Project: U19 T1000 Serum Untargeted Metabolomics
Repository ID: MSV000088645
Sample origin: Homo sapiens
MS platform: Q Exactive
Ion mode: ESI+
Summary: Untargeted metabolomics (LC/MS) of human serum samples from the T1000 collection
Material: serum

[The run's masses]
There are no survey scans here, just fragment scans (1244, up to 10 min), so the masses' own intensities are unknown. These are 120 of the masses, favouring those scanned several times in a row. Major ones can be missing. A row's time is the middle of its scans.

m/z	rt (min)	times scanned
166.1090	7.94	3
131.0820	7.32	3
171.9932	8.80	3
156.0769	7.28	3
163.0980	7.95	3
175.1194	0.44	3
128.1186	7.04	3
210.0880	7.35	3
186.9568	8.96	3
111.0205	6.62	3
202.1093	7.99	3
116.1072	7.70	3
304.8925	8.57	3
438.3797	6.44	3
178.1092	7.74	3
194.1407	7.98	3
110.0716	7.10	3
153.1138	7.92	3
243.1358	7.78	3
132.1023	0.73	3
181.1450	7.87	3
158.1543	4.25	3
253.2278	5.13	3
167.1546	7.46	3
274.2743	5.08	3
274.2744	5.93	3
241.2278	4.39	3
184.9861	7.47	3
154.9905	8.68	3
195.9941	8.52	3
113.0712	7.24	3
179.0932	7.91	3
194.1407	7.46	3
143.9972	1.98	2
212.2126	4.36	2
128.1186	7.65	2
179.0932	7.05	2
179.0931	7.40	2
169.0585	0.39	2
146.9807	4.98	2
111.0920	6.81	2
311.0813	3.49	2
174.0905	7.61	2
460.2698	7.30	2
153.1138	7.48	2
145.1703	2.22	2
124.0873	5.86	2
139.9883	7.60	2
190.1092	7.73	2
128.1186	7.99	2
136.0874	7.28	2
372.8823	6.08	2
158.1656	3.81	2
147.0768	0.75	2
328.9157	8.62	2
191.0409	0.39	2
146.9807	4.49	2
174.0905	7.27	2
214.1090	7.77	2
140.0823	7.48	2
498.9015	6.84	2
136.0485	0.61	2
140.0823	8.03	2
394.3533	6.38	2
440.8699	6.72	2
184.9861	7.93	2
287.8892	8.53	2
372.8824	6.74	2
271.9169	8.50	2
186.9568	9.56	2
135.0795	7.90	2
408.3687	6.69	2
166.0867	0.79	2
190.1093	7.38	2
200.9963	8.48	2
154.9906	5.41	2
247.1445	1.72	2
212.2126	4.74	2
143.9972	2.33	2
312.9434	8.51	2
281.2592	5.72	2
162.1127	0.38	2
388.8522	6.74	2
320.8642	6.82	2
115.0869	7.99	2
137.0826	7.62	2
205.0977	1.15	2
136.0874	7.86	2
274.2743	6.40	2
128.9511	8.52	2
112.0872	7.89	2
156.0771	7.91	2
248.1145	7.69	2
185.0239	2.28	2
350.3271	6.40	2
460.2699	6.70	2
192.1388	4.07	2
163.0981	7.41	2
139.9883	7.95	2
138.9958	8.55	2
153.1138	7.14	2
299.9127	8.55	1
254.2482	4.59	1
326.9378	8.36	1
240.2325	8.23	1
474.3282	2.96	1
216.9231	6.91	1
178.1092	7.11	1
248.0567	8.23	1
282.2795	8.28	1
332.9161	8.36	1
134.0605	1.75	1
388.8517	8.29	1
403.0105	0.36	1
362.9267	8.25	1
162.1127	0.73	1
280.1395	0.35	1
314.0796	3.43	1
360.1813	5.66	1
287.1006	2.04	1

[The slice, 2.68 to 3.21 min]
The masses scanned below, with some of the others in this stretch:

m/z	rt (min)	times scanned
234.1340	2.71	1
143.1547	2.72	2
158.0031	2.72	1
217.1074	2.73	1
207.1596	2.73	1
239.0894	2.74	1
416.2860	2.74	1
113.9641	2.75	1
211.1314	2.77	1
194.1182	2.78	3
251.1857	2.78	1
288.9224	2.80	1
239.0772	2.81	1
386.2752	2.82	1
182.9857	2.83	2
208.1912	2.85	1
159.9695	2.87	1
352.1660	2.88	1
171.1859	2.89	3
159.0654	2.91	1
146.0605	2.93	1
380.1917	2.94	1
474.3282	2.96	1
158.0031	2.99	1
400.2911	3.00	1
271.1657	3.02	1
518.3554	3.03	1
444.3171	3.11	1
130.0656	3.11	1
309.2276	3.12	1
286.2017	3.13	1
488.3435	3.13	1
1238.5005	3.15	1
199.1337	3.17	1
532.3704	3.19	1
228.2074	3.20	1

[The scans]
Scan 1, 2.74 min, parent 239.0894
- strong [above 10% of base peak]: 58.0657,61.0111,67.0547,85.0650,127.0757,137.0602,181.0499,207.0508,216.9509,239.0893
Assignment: [M+Na]+ of C10H16O5; best candidate, uncertain: Lactone G (AA-DEG), O=C1CCCCC(=O)OCCOCCO1. This ion alone may not settle the call.
Assigned peaks: 67.0547 C5H7+ | 85.0650 C5H9O+ | 127.0757 C7H11O2+ | 137.0602 C8H9O2+ | 239.0893 precursor

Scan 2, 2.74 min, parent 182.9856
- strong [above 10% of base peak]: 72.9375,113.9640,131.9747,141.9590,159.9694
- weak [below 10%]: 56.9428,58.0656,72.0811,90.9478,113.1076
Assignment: Reads as inorganic or metal-containing ion.

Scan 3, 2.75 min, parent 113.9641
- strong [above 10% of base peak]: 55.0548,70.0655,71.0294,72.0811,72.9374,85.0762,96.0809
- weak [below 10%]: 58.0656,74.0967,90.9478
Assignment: Formula: undetermined. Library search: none.

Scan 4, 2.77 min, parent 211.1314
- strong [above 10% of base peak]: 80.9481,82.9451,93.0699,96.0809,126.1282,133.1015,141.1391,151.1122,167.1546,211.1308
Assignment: Low-mass fragments fit 151.1122 C10H15O+, 141.1391 C8H17N2+, 133.1015 C10H13+, 93.0699 C7H9+. Formula: undetermined. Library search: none.

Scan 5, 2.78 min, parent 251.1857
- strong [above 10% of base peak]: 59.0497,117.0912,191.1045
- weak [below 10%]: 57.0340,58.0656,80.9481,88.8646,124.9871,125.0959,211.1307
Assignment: [M+H]+ of C12H26O5; best candidate, uncertain: Tetrapropylene glycol, CC(O)COC(C)COC(C)COC(C)CO. Class: Organooxygen compounds.
Assigned peaks: 57.0340 C3H5O+ | 59.0497 C3H7O+ | 117.0912 C6H13O2+
Possible structures for C12H26O5 [M+H]+ (probability): Tetrapropylene glycol, CC(O)COC(C)COC(C)COC(C)CO (0.51) | CC(O)COC(C)COCC(C)OCC(C)O (0.05) | 1-[2-[2-(2-hydroxypropoxy)propoxy]propoxy]propan-2-ol, CC(O)COCC(C)OCC(C)OCC(C)O (0.05) | CC(O)COCC(C)OC(C)COCC(C)O (0.05) | none of these (0.34)

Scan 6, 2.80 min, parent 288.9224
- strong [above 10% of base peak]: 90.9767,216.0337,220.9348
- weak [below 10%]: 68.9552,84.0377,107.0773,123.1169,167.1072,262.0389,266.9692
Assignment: Reads as inorganic or metal-containing ion. This scan alone may not settle the call.

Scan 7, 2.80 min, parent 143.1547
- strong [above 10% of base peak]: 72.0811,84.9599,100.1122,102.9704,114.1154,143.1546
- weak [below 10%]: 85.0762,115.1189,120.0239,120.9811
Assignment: Likely formula C8H18N2 ([M+H]+, ion C8H19N2+).
Assigned peaks: 72.0811 C4H10N+ | 85.0762 C4H9N2+ | 100.1122 C6H14N+ | 143.1546 precursor

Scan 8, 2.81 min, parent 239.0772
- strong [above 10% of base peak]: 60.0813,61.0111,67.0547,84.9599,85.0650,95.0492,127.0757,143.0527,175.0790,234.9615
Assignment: Low-mass fragments fit 95.0492 C6H7O+, 60.0813 C3H10N+. Formula: undetermined. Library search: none.

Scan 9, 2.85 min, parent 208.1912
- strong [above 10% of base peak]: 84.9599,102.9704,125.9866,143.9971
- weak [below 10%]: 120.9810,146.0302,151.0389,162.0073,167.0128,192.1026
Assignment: Best ion formula, uncertain: C10H26NO3+. This spectrum alone may not be enough to confirm it. Much of the strong signal is not assigned to this ion.

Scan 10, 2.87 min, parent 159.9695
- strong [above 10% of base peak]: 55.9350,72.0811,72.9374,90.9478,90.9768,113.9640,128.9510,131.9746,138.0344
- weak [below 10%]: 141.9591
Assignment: Reads as inorganic or metal-containing ion.

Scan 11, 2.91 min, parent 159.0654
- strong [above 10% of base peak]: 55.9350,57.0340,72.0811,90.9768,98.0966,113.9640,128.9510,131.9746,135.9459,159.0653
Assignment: Low-mass fragments fit 57.0340 C3H5O+. Formula: undetermined. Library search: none.

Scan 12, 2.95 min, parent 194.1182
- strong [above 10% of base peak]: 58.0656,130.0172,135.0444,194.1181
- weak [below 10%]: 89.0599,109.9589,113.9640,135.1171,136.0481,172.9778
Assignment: Best ion formula, uncertain: C11H16NO2+.
Assigned peaks: 58.0656 C3H8N+ | 135.0444 C8H7O2+ | 135.1171 C10H15+ | 194.1181 precursor
Possible structures (probability): (3-carboxyphenyl)methyl-trimethylazanium, C[N+](C)(C)Cc1cccc(C(=O)O)c1 as [M]+ (0.34) | (4-carboxyphenyl)methyl-trimethylazanium, C[N+](C)(C)Cc1ccc(C(=O)O)cc1 as [M]+ (0.12) | 1,3-Benzodioxolylbutanamine, CCC(N)Cc1ccc2c(c1)OCO2 as [M+H]+ (0.05) | none of these (0.49)

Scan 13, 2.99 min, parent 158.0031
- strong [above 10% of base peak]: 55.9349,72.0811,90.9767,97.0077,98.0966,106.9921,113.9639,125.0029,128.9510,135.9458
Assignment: Formula: undetermined. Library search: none.

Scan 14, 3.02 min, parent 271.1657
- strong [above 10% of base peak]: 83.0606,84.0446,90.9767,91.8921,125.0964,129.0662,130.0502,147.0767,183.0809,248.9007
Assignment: Likely the lipid FA 8:1 amide of glutamine (C13H22N2O4, [M+H]+).
Assigned peaks: 83.0606 C4H7N2+ | 84.0446 C4H6NO+ | 125.0964 C8H13O+ | 129.0662 C5H9N2O2+ | 130.0502 C5H8NO3+ | 147.0767 C5H11N2O3+

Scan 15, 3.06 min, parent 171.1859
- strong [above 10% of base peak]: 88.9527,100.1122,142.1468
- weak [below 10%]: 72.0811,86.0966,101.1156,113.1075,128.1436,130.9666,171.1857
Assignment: Likely formula C10H22N2 ([M+H]+, ion C10H23N2+).
Assigned peaks: 72.0811 C4H10N+ | 86.0966 C5H12N+ | 100.1122 C6H14N+ | 113.1075 C6H13N2+ | 128.1436 C8H18N+ | 171.1857 precursor
Possible structures for C10H22N2 [M+H]+ (probability): N,N,N',N'-tetraethylethene-1,2-diamine, CCN(C=CN(CC)CC)CC (0.17) | none of these (0.83)

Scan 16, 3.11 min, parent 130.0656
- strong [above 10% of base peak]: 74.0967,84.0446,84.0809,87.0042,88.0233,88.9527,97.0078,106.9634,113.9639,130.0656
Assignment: The ion is C9H8N+. May be an in-source fragment. Much of the strong signal is not assigned to this ion.

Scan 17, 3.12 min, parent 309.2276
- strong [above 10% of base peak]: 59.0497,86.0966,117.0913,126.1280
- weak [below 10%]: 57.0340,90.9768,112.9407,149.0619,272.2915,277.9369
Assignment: Low-mass fragments fit 126.1280 C8H16N+, 117.0913 C6H13O2+, 86.0966 C5H12N+, 59.0497 C3H7O+, 57.0340 C3H5O+. Formula: undetermined. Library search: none.

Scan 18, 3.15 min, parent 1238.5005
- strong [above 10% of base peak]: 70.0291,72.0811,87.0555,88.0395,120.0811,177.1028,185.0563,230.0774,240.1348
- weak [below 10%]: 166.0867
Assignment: Low-mass fragments fit 120.0811 C8H10N+, 88.0395 C3H6NO2+, 87.0555 C3H7N2O+, 72.0811 C4H10N+, 70.0291 C3H4NO+. Commonly read as 120.0811 (phenylalanine immonium), though other structures fit. Formula: undetermined. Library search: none.

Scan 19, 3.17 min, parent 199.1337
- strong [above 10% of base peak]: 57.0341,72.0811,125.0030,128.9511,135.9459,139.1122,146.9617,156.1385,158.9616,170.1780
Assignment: Best ion formula, uncertain: C11H19O3+. This scan alone may not settle the call. Much of the strong signal is not assigned to this ion.

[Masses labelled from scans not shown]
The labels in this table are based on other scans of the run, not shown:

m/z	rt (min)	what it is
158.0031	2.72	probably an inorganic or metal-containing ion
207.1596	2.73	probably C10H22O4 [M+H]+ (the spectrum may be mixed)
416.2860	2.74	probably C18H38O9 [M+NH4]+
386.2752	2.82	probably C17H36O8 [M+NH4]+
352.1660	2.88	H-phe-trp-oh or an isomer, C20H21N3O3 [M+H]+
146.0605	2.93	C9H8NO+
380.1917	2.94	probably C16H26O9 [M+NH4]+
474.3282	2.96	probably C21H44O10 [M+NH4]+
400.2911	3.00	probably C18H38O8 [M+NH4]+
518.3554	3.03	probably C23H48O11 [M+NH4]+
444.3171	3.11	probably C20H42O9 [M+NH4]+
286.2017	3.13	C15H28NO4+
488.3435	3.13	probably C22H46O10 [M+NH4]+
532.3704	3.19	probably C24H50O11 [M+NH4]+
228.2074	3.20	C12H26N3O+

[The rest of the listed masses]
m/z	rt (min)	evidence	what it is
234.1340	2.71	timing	probably [M+NH4]+ of the molecule that gives 239.0894 (tentatively Lactone G (AA-DEG)), usually a lab contaminant
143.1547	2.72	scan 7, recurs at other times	probably C8H18N2 [M+H]+ (perhaps background, or a peak's tail)
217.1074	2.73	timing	probably [M+H]+ of the molecule that gives 239.0894 (tentatively Lactone G (AA-DEG)), usually a lab contaminant
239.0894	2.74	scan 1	tentatively Lactone G (AA-DEG), C10H16O5 [M+Na]+, usually a lab contaminant
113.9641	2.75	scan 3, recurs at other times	no label (perhaps background, or a peak's tail)
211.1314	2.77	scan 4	no label
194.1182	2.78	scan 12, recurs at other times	tentatively C11H16NO2+ (perhaps background, or a peak's tail)
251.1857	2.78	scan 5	tentatively Tetrapropylene glycol, C12H26O5 [M+H]+, usually a lab contaminant
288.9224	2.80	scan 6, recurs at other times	probably an inorganic or metal-containing ion (perhaps background, or a peak's tail)
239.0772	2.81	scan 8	no label
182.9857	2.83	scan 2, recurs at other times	probably an inorganic or metal-containing ion (perhaps background, or a peak's tail)
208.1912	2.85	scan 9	tentatively C10H26NO3+ (the spectrum may be mixed)
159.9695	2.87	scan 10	probably an inorganic or metal-containing ion
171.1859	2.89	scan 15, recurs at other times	probably C10H22N2 [M+H]+ (perhaps background, or a peak's tail)
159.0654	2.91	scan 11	no label
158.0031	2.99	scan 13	no label
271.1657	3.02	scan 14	likely FA 8:1 amide of glutamine, C13H22N2O4 [M+H]+
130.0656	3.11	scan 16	probably C9H8N+ (the spectrum may be mixed)
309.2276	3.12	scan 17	no label
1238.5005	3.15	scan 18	no label
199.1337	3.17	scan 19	tentatively C11H19O3+ (the spectrum may be mixed)

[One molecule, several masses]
- At 2.74 min, 3 masses probably come from one molecule, tentatively Lactone G (AA-DEG) (C10H16O5), usually a lab contaminant: 239.0894 [M+Na]+, 217.1074 [M+H]+ and 234.1340 [M+NH4]+.